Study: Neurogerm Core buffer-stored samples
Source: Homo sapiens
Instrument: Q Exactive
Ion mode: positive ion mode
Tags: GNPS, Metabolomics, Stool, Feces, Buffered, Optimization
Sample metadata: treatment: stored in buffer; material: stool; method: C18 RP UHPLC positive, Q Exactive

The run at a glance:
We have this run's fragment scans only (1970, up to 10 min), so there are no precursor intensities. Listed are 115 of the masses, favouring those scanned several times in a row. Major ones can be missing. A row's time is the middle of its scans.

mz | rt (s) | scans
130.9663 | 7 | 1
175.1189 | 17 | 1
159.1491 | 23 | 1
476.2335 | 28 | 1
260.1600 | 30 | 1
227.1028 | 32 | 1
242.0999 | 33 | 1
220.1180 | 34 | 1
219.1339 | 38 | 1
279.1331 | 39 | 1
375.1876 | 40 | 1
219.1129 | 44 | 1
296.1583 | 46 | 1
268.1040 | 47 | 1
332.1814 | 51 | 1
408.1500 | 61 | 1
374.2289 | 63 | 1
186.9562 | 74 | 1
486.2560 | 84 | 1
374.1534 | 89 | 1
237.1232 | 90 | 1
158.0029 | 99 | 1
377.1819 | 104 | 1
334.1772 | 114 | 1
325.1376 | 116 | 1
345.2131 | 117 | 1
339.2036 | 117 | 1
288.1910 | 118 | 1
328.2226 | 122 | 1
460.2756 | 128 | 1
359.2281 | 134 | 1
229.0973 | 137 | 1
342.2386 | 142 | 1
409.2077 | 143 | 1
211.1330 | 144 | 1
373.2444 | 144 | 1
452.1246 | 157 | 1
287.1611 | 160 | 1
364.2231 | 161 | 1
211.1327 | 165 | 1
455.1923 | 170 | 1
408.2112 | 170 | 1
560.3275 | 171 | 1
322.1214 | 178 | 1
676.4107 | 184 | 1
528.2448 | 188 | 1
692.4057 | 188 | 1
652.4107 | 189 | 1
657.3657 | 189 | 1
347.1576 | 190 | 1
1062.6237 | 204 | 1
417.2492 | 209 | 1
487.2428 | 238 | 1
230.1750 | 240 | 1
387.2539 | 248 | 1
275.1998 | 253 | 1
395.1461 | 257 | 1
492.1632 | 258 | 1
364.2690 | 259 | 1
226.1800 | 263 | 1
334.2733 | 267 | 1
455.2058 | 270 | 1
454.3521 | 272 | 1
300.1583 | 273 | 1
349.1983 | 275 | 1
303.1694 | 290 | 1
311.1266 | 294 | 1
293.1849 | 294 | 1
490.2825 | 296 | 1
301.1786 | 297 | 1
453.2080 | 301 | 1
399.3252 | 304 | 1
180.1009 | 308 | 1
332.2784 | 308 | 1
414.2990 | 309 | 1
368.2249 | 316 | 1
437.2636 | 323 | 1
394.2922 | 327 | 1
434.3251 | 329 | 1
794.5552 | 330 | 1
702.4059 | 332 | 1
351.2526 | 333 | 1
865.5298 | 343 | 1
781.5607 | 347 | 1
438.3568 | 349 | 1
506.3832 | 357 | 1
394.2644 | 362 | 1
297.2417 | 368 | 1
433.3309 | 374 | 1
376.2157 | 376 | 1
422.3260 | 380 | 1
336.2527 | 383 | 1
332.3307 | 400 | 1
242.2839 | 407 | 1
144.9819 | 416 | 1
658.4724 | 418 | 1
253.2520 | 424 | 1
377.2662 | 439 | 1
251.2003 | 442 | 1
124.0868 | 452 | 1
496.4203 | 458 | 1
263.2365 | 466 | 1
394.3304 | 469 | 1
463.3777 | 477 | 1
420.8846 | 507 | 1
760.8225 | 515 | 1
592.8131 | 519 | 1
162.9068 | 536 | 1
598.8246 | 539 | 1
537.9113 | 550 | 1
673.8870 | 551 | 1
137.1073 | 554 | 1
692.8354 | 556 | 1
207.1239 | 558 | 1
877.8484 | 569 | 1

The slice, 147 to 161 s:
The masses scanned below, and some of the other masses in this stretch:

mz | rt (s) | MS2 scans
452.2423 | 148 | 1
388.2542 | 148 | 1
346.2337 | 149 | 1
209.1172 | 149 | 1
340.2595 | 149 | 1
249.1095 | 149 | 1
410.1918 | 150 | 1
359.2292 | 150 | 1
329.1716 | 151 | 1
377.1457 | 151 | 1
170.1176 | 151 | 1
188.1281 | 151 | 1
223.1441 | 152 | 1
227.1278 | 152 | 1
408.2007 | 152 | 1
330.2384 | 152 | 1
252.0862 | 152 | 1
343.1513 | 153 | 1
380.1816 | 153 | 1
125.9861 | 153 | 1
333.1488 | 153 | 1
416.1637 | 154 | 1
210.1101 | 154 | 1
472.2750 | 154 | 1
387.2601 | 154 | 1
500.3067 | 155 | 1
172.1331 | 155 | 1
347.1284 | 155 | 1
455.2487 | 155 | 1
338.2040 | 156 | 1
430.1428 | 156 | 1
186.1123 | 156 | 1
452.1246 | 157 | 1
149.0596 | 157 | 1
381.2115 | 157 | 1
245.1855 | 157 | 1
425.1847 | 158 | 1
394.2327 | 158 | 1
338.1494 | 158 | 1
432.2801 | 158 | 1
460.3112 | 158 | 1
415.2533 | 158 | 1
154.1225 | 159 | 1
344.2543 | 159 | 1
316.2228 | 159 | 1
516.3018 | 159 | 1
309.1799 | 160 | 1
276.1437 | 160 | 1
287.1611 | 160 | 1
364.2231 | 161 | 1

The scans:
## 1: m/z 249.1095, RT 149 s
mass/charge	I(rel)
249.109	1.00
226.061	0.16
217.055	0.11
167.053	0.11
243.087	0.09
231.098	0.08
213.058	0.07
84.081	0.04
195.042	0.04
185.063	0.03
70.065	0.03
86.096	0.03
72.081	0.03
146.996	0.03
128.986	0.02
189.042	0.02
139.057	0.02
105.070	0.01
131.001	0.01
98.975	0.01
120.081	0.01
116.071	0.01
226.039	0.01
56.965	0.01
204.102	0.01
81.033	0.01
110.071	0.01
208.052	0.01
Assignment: Mass differences fit H2O to 231.098. Low-mass fragments fit 120.081 C8H10N+, 116.071 C5H10NO2+, 110.071 C5H8N3+, 105.070 C8H9+, 86.096 C5H12N+, 84.081 C5H10N+, 81.033 C5H5O+, 72.081 C4H10N+, 70.065 C4H8N+. Formula: undetermined. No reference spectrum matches.

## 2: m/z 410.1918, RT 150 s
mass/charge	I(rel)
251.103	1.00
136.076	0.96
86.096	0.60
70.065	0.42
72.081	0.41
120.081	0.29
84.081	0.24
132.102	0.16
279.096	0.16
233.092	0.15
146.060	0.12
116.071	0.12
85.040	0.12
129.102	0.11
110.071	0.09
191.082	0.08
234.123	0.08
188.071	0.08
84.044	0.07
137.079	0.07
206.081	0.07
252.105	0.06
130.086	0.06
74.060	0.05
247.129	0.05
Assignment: Tentatively Asp-Tyr-Ile, CCC(C)C(NC(=O)C(Cc1ccc(O)cc1)NC(=O)C(N)CC(=O)O)C(=O)O or a related isomer (C19H27N3O7, [M+H]+).
Peak assignments:
  70.065: C4H8N+
  72.081: C4H10N+
  74.060: C3H8NO+
  84.044: C4H6NO+
  84.081: C5H10N+
  85.040: C3H5N2O+
  86.096: C5H12N+
  110.071: C5H8N3+
  116.071: C5H10NO2+
  120.081: C8H10N+
  129.102: C6H13N2O+
  130.086: C6H12NO2+
  132.102: C6H14NO2+
  136.076: C8H10NO+
  146.060: C9H8NO+
  188.071: C11H10NO2+
  191.082: C10H11N2O2+
  206.081: C11H12NO3+
  233.092: C12H13N2O3+
  234.123: C12H16N3O2+
  247.129: C10H19N2O5+
  251.103: C12H15N2O4+

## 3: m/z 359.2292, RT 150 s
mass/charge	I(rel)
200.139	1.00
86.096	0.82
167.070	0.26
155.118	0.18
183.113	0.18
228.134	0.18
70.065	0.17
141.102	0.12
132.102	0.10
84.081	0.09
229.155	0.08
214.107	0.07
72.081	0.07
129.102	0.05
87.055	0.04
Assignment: Tentatively Asn-Leu-Ile, CCC(C)C(NC(=O)C(CC(C)C)NC(=O)C(N)CC(N)=O)C(=O)O or a related isomer (C16H30N4O5, [M+H]+).
Peak assignments:
  70.065: C4H8N+
  72.081: C4H10N+
  84.081: C5H10N+
  86.096: C5H12N+
  87.055: C3H7N2O+
  129.102: C6H13N2O+
  132.102: C6H14NO2+
  141.102: C7H13N2O+
  155.118: C8H15N2O+
  167.070: C9H11O3+
  183.113: C9H15N2O2+
  200.139: C9H18N3O2+
  214.107: C10H16NO4+
  228.134: C10H18N3O3+
  229.155: C11H21N2O3+

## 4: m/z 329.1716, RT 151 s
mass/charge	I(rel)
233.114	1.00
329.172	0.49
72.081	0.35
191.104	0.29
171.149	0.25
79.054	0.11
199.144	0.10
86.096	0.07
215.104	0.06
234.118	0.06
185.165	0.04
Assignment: Likely formula C16H20N6O2 ([M+H]+, ion C16H21N6O2+).
Peak assignments:
  72.081: C4H10N+
  79.054: C6H7+
  86.096: C5H12N+
  191.104: C8H11N6+
  215.104: C10H11N6+
  233.114: C10H13N6O+ (C6H8O lost)
  329.172: C16H21N6O2+ precursor
Possible structures for C16H20N6O2 [M+H]+ (probability):
  CC(=O)Nc1nc(NC2CC2)c2ncn(C3C=CC(CO)C3)c2n1 (in silico): 0.12
  CC(=O)Nc1nc(N2CCC2)c2ncn(C3C=CC(CO)C3)c2n1 (in silico): 0.04
  something else: 0.84

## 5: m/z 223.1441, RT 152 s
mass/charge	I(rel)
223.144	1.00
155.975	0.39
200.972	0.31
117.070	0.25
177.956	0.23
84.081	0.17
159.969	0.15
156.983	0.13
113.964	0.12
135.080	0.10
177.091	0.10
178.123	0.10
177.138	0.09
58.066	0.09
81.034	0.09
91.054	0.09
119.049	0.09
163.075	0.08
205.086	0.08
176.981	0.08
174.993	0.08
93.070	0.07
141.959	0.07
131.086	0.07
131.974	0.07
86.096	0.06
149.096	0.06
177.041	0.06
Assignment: Ion formula probably C12H19N2O2+. The call may need more than this one scan.

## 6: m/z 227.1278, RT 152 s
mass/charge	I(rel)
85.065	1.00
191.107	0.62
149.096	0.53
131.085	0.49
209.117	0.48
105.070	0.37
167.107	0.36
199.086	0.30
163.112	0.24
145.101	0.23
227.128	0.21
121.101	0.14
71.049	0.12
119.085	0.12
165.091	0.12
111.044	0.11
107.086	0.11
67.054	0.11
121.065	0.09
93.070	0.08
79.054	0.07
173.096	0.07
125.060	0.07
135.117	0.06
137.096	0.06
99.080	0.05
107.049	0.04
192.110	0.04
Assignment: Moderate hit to 12-hydroxyjasmonic acid, O=C(O)CC1CCC(=O)C1CC=CCCO; C12H18O4 as [M+H]+. The formula is firmer than the structure. (Lipids and lipid-like molecules > Fatty Acyls).
Peak assignments:
  67.054: C5H7+
  71.049: C4H7O+
  79.054: C6H7+
  85.065: C5H9O+
  93.070: C7H9+
  105.070: C8H9+
  111.044: C6H7O2+
  119.085: C9H11+
  125.060: C7H9O2+
  131.085: C10H11+
  137.096: C9H13O+ (C3H6O3 lost)
  145.101: C11H13+
  149.096: C10H13O+ (C2H6O3 lost)
  163.112: C11H15O+ (CH2O2 + H2O lost)
  165.091: C10H13O2+ (C2H6O2 lost)
  167.107: C10H15O2+ (C2H4O2 lost)
  173.096: C12H13O+ (3 H2O lost)
  191.107: C12H15O2+ (2 H2O lost)
  209.117: C12H17O3+ (H2O lost)
  227.128: C12H19O4+ precursor

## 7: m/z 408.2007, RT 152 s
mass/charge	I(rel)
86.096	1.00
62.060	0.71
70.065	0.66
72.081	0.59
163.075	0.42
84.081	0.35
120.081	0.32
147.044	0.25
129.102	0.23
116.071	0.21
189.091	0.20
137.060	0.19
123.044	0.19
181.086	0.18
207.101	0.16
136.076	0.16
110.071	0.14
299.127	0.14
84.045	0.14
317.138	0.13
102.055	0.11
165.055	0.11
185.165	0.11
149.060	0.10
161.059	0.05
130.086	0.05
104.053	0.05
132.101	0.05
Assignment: Likely formula C21H29NO7 ([M+H]+, ion C21H30NO7+).
Peak assignments:
  62.060: C2H8NO+
  70.065: C4H8N+
  72.081: C4H10N+
  84.045: C4H6NO+
  84.081: C5H10N+
  86.096: C5H12N+
  102.055: C4H8NO2+
  116.071: C5H10NO2+
  120.081: C8H10N+
  123.044: C7H7O2+
  130.086: C6H12NO2+
  132.101: C6H14NO2+
  136.076: C8H10NO+
  137.060: C8H9O2+
  147.044: C9H7O2+
  149.060: C9H9O2+
  161.059: C10H9O2+
  163.075: C10H11O2+
  165.055: C9H9O3+
  181.086: C10H13O3+
  189.091: C12H13O2+
  207.101: C12H15O3+
  299.127: C18H19O4+
  317.138: C18H21O5+ (C3H9NO2 lost)

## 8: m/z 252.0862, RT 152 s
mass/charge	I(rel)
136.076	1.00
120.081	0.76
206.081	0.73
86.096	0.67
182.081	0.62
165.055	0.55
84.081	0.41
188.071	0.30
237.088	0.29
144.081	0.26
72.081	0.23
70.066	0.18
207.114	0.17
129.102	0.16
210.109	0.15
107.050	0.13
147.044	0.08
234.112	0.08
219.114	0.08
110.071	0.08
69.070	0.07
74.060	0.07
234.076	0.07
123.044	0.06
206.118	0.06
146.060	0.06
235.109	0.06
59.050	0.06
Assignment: Likely formula C12H13NO5 ([M+H]+, ion C12H14NO5+). Likely class: Carboxylic acids and derivatives.
Peak assignments:
  59.050: C3H7O+
  69.070: C5H9+
  70.066: C4H8N+
  72.081: C4H10N+
  74.060: C3H8NO+
  84.081: C5H10N+
  107.050: C7H7O+
  120.081: C8H10N+
  123.044: C7H7O2+
  136.076: C8H10NO+
  144.081: C10H10N+
  146.060: C9H8NO+
  147.044: C9H7O2+
  165.055: C9H9O3+ (C3H5NO2 lost)
  182.081: C9H12NO3+ (C3H2O2 lost)
  188.071: C11H10NO2+ (CH2O2 + H2O lost)
  206.081: C11H12NO3+ (CH2O2 lost)
  234.076: C12H12NO4+ (H2O lost)
Possible structures for C12H13NO5 [M+H]+ (probability):
  3-(4-hydroxyphenyl)-2-(2-oxopropanoylamino)propanoic acid, CC(=O)C(=O)NC(Cc1ccc(O)cc1)C(=O)O (in silico): 0.20
  O=CCC(=O)NC(Cc1ccc(O)cc1)C(=O)O (in silico): 0.03
  something else: 0.77

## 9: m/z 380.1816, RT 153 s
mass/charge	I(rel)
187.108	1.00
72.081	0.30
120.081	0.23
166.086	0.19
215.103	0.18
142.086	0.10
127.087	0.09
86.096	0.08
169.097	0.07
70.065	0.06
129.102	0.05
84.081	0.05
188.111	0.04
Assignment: Tentatively Asp-Val-Phe, CC(C)C(NC(=O)C(N)CC(=O)O)C(=O)NC(Cc1ccccc1)C(=O)O or a related isomer (C18H25N3O6, [M+H]+). Likely class: Polypeptides.
Peak assignments:
  70.065: C4H8N+
  72.081: C4H10N+
  84.081: C5H10N+
  86.096: C5H12N+
  120.081: C8H10N+
  127.087: C6H11N2O+
  129.102: C6H13N2O+
  142.086: C7H12NO2+
  166.086: C9H12NO2+
  169.097: C8H13N2O2+
  187.108: C8H15N2O3+
  215.103: C9H15N2O4+

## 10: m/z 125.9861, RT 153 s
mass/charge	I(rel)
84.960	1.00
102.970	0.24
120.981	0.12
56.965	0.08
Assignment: Probably not a sample metabolite as such: calcium adduct ion, CaC3H4NO2+.

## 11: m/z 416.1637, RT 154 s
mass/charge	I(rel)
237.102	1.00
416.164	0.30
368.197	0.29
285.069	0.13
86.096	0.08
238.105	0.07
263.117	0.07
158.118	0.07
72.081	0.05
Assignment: Tentatively O=S1c2cc(O)ccc2N=C(N2CCN(CCOCCO)CC2)c2ccccc21 (C21H25N3O4S, [M+H]+). Likely class: Benzothiazepines.
Peak assignments:
  72.081: C4H10N+
  86.096: C5H12N+
  158.118: C8H16NO2+
  237.102: C15H13N2O+
  263.117: C17H15N2O+
  285.069: C15H13N2O2S+
  368.197: C21H26N3O3+ (OS lost)
  416.164: C21H26N3O4S+ precursor
Possible structures for C21H25N3O4S [M+H]+ (probability):
  O=S1c2cc(O)ccc2N=C(N2CCN(CCOCCO)CC2)c2ccccc21: 0.54
  O=S1c2ccccc2N=C(N2CCN(CCOCCO)CC2)c2cc(O)ccc21 (in silico): 0.03
  something else: 0.43

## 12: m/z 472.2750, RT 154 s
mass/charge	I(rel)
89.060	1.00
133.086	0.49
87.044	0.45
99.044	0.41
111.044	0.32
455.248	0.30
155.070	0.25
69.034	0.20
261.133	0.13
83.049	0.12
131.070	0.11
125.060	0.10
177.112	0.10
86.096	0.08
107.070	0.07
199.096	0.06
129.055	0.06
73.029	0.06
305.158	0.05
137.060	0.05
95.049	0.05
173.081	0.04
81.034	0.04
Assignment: Likely formula C20H38O11 ([M+NH4]+, ion C20H42NO11+).
Peak assignments:
  69.034: C4H5O+
  73.029: C3H5O2+
  81.034: C5H5O+
  83.049: C5H7O+
  87.044: C4H7O2+
  89.060: C4H9O2+
  95.049: C6H7O+
  99.044: C5H7O2+
  107.070: C4H11O3+
  111.044: C6H7O2+
  125.060: C7H9O2+
  129.055: C6H9O3+
  131.070: C6H11O3+
  133.086: C6H13O3+
  137.060: C8H9O2+
  155.070: C8H11O3+
  173.081: C8H13O4+
  177.112: C8H17O4+
  199.096: C10H15O4+
  455.248: C20H39O11+ (NH3 lost)
Possible structures for C20H38O11 [M+NH4]+ (probability):
  OCCOCCOCCOCCOC1COC2C(OCCOCCOCCO)COC12 (in silico): 0.12
  OCCOCCOCCOCCOC=COC=COCCOCCOCCOCCO (in silico): 0.03
  something else: 0.85

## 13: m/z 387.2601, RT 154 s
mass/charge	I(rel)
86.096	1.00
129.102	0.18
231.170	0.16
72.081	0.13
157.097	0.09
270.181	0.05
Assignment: Likely formula C18H34N4O5 ([M+H]+, ion C18H35N4O5+). Likely class: Polypeptides.
Peak assignments:
  72.081: C4H10N+
  86.096: C5H12N+
  129.102: C6H13N2O+
  157.097: C7H13N2O2+
  231.170: C11H23N2O3+
  270.181: C13H24N3O3+

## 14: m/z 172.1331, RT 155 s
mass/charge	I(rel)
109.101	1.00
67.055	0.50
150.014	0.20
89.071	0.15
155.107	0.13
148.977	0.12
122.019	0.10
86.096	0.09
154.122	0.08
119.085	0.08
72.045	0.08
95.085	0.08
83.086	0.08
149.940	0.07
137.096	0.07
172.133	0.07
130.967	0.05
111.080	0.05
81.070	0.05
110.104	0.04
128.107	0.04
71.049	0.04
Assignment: Ion formula C9H18NO2+; adduct and structure open.
Peak assignments:
  67.055: C5H7+
  71.049: C4H7O+
  81.070: C6H9+ (C3H9NO2 lost)
  83.086: C6H11+ (C3H7NO2 lost)
  95.085: C7H11+ (C2H7NO2 lost)
  109.101: C8H13+ (CH5NO2 lost)
  111.080: C7H11O+ (C2H7NO lost)
  119.085: C9H11+ (2 H2O + NH3 lost)
  137.096: C9H13O+ (H2O + NH3 lost)
  154.122: C9H16NO+ (H2O lost)
  155.107: C9H15O2+ (NH3 lost)
  172.133: C9H18NO2+ precursor

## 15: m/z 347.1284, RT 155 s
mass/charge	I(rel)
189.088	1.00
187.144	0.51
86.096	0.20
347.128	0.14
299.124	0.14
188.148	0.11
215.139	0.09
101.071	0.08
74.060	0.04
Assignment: Low-mass fragments fit 101.071 C4H9N2O+, 86.096 C5H12N+. Candidate ion formulas, none certain: C15H19N6O2S+ 0.08. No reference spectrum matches.

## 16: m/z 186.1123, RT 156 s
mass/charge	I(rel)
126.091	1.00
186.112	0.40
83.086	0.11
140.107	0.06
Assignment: Ion formula C9H16NO3+; adduct and structure open. Possibly formed in the source.
Peak assignments:
  83.086: C6H11+
  126.091: C7H12NO+ (C2H4O2 lost)
  140.107: C8H14NO+ (CH2O2 lost)
  186.112: C9H16NO3+ precursor

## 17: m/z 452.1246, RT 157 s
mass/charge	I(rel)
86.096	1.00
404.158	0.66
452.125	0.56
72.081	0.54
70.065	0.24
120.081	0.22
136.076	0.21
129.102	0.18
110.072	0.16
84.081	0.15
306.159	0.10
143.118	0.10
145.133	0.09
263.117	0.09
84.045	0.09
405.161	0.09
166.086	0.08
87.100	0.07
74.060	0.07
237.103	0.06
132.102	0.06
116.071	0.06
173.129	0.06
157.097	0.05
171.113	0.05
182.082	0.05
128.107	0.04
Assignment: Likely formula C21H23N3O5S ([M+Na]+, ion C21H23N3NaO5S+). Likely class: Benzothiazepines. Another ion of the same compound would help confirm this.
Peak assignments:
  70.065: C4H8N+
  72.081: C4H10N+
  74.060: C3H8NO+
  84.045: C4H6NO+
  84.081: C5H10N+
  86.096: C5H12N+
  110.072: C5H8N3+
  116.071: C5H10NO2+
  120.081: C8H10N+
  128.107: C7H14NO+
  129.102: C6H13N2O+
  132.102: C6H14NO2+
  136.076: C8H10NO+
  143.118: C7H15N2O+
  145.133: C7H17N2O+
  157.097: C7H13N2O2+
  166.086: C9H12NO2+
  171.113: C8H15N2O2+
  173.129: C8H17N2O2+
  182.082: C9H12NO3+
  263.117: C17H15N2O+
  404.158: C21H23N3NaO4+ (OS lost)
  452.125: C21H23N3NaO5S+ precursor

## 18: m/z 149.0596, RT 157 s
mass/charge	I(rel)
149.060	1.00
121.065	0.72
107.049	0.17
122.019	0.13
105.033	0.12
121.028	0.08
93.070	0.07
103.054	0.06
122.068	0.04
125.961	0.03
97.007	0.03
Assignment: Ion formula C9H9O2+; adduct and structure open. Possibly formed in the source.
Peak assignments:
  93.070: C7H9+ (C2O2 lost)
  103.054: C8H7+ (CH2O2 lost)
  105.033: C7H5O+ (C2H4O lost)
  107.049: C7H7O+ (C2H2O lost)
  121.028: C7H5O2+ (C2H4 lost)
  121.065: C8H9O+ (CO lost)
  149.060: C9H9O2+ precursor

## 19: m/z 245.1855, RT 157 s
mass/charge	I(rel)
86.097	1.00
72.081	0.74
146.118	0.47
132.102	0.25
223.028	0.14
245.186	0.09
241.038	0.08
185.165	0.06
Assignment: Likely formula C12H24N2O3 ([M+H]+, ion C12H25N2O3+). Likely class: Carboxylic acids and derivatives.
Peak assignments:
  72.081: C4H10N+
  86.097: C5H12N+
  132.102: C6H14NO2+
  146.118: C7H16NO2+ (C5H9NO lost)
  185.165: C10H21N2O+ (C2H4O2 lost)
  245.186: C12H25N2O3+ precursor

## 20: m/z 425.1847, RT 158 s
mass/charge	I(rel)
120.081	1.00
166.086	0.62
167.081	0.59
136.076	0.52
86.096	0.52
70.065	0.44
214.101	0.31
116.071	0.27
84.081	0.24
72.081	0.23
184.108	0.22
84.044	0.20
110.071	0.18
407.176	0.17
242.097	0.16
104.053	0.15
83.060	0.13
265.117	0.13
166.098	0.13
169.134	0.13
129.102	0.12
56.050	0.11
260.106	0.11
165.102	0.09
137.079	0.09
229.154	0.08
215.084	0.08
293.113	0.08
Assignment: Likely formula C19H28N4O5S ([M+H]+, ion C19H29N4O5S+).
Peak assignments:
  56.050: C3H6N+
  70.065: C4H8N+
  72.081: C4H10N+
  83.060: C4H7N2+
  84.044: C4H6NO+
  84.081: C5H10N+
  86.096: C5H12N+
  104.053: C4H10NS+
  110.071: C5H8N3+
  116.071: C5H10NO2+
  120.081: C8H10N+
  129.102: C6H13N2O+
  136.076: C8H10NO+
  165.102: C9H13N2O+
  166.086: C9H12NO2+
  166.098: C8H12N3O+
  167.081: C8H11N2O2+
  169.134: C9H17N2O+
  184.108: C8H14N3O2+
  214.101: C9H16N3OS+
  215.084: C9H15N2O2S+
  229.154: C11H21N2O3+
  265.117: C13H17N2O4+
  293.113: C14H17N2O5+
  407.176: C19H27N4O4S+ (H2O lost)

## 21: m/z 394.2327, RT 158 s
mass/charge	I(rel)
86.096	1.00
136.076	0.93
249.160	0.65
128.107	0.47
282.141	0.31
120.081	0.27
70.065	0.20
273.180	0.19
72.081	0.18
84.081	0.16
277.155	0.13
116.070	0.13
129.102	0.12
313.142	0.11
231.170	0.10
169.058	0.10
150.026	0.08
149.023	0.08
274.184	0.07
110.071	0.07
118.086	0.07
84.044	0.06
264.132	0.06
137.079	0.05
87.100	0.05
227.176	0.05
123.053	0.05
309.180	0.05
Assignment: Likely formula C20H31N3O5 ([M+H]+, ion C20H32N3O5+).
Peak assignments:
  70.065: C4H8N+
  72.081: C4H10N+
  84.044: C4H6NO+
  84.081: C5H10N+
  86.096: C5H12N+
  110.071: C5H8N3+
  116.070: C5H10NO2+
  118.086: C5H12NO2+
  120.081: C8H10N+
  128.107: C7H14NO+
  129.102: C6H13N2O+
  136.076: C8H10NO+
  149.023: C8H5O3+
  227.176: C12H23N2O2+
  231.170: C11H23N2O3+
  249.160: C14H21N2O2+
  273.180: C13H25N2O4+
  277.155: C15H21N2O3+
  309.180: C16H25N2O4+ (C4H7NO lost)

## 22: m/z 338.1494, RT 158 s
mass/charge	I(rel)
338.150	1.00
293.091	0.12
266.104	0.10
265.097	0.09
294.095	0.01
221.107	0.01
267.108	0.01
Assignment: Tentatively Zolpidem carboxylic acid, Cc1ccc2nc(-c3ccc(C(=O)O)cc3)c(CC(=O)N(C)C)n2c1 (C19H19N3O3, [M+H]+). Likely class: Azoles.
Peak assignments:
  221.107: C15H13N2+
  265.097: C16H13N2O2+ (C3H7NO lost)
  266.104: C16H14N2O2+•
  293.091: C17H13N2O3+ (C2H7N lost)
  338.150: C19H20N3O3+ precursor
Possible structures for C19H19N3O3 [M+H]+ (probability):
  Zolpidem carboxylic acid, Cc1ccc2nc(-c3ccc(C(=O)O)cc3)c(CC(=O)N(C)C)n2c1: 0.57
  Cc1ccc(-c2nc3ccc(C(=O)O)cn3c2CC(=O)N(C)C)cc1: 0.09
  something else: 0.34

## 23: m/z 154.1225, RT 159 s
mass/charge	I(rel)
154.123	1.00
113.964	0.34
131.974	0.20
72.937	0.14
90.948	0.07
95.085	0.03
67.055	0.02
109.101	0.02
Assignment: Ion formula C9H16NO+; adduct and structure open.

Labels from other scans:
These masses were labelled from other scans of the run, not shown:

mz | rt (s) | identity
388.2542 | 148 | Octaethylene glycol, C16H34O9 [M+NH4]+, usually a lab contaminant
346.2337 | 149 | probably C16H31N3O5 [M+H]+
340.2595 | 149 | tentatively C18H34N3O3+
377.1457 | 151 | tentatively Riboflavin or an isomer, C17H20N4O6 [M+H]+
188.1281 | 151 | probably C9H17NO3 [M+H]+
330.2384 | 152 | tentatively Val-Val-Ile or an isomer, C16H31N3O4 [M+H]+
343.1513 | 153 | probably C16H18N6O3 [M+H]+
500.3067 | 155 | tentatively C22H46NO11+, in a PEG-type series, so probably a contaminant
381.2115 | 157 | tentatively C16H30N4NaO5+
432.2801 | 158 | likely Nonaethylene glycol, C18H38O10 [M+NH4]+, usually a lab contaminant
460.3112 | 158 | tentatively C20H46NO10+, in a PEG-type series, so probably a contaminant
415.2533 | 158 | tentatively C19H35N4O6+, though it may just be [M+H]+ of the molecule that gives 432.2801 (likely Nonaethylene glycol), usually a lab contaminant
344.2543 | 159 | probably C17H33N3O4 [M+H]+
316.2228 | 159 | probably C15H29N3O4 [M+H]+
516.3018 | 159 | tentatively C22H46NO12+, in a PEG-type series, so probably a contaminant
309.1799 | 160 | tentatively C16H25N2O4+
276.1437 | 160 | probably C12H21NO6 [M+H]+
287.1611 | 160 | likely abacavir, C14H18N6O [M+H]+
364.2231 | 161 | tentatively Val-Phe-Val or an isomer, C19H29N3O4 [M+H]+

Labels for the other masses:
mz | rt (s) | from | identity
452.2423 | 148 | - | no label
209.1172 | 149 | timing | probably [M+H-H2O]+ of the molecule that gives 227.1278 (tentatively 12-hydroxyjasmonic acid or an isomer)
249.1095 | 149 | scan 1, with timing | probably [M+Na]+ of the molecule that gives 227.1278 (tentatively 12-hydroxyjasmonic acid or an isomer)
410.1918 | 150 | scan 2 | tentatively Asp-Tyr-Ile or an isomer, C19H27N3O7 [M+H]+
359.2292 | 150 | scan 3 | tentatively Asn-Leu-Ile or an isomer, C16H30N4O5 [M+H]+
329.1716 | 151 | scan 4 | probably C16H20N6O2 [M+H]+
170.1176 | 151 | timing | probably [M+H-H2O]+ of the molecule that gives 188.1281 (C9H17NO3)
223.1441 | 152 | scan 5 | tentatively C12H19N2O2+
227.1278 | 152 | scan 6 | tentatively 12-hydroxyjasmonic acid or an isomer, C12H18O4 [M+H]+
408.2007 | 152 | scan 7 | probably C21H29NO7 [M+H]+
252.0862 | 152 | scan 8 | probably C12H13NO5 [M+H]+
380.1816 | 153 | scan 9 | tentatively Asp-Val-Phe or an isomer, C18H25N3O6 [M+H]+
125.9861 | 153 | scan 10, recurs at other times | probably a calcium adduct ion (perhaps background, or a peak's tail)
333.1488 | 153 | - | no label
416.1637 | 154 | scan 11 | tentatively O=S1c2cc(O)ccc2N=C(N2CCN(CCOCCO)CC2)c2ccccc21, C21H25N3O4S [M+H]+
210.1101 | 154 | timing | probably [M+Na]+ of the molecule that gives 188.1281 (C9H17NO3)
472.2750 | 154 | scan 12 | probably C20H38O11 [M+NH4]+, in a PEG-type series, so probably a contaminant
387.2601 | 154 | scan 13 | probably C18H34N4O5 [M+H]+
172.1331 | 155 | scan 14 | C9H18NO2+
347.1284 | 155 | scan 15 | no label
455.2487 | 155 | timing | probably [M+H]+ of the molecule that gives 472.2750 (C20H38O11), in a PEG-type series, so probably a contaminant
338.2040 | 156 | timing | probably [M+Na]+ of the molecule that gives 316.2228 (C15H29N3O4)
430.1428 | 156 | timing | probably [M+H]+ of the molecule that gives 452.1246 (C21H23N3O5S)
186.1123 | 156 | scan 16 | C9H16NO3+
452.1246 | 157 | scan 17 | probably C21H23N3O5S [M+Na]+
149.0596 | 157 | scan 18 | C9H9O2+
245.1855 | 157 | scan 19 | probably C12H24N2O3 [M+H]+
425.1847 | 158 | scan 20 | probably C19H28N4O5S [M+H]+
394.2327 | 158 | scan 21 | probably C20H31N3O5 [M+H]+
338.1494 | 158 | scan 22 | tentatively Zolpidem carboxylic acid, C19H19N3O3 [M+H]+
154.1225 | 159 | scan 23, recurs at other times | probably C9H16NO+ (perhaps background, or a peak's tail)

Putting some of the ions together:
- At 151 s, 3 masses probably come from one molecule, C9H17NO3: 188.1281 [M+H]+, 210.1101 [M+Na]+ and 170.1176 [M+H-H2O]+.
- At 152 s, 3 masses probably come from one molecule, tentatively 12-hydroxyjasmonic acid or an isomer (C12H18O4): 227.1278 [M+H]+, 249.1095 [M+Na]+ and 209.1172 [M+H-H2O]+.
- At 154 s, 2 masses probably come from one molecule, C20H38O11, in a PEG-type series, so probably a contaminant: 472.2750 [M+NH4]+ and 455.2487 [M+H]+.
- At 157 s, 2 masses probably come from one molecule, C21H23N3O5S: 452.1246 [M+Na]+ and 430.1428 [M+H]+.
- At 159 s, 2 masses probably come from one molecule, C15H29N3O4: 316.2228 [M+H]+ and 338.2040 [M+Na]+.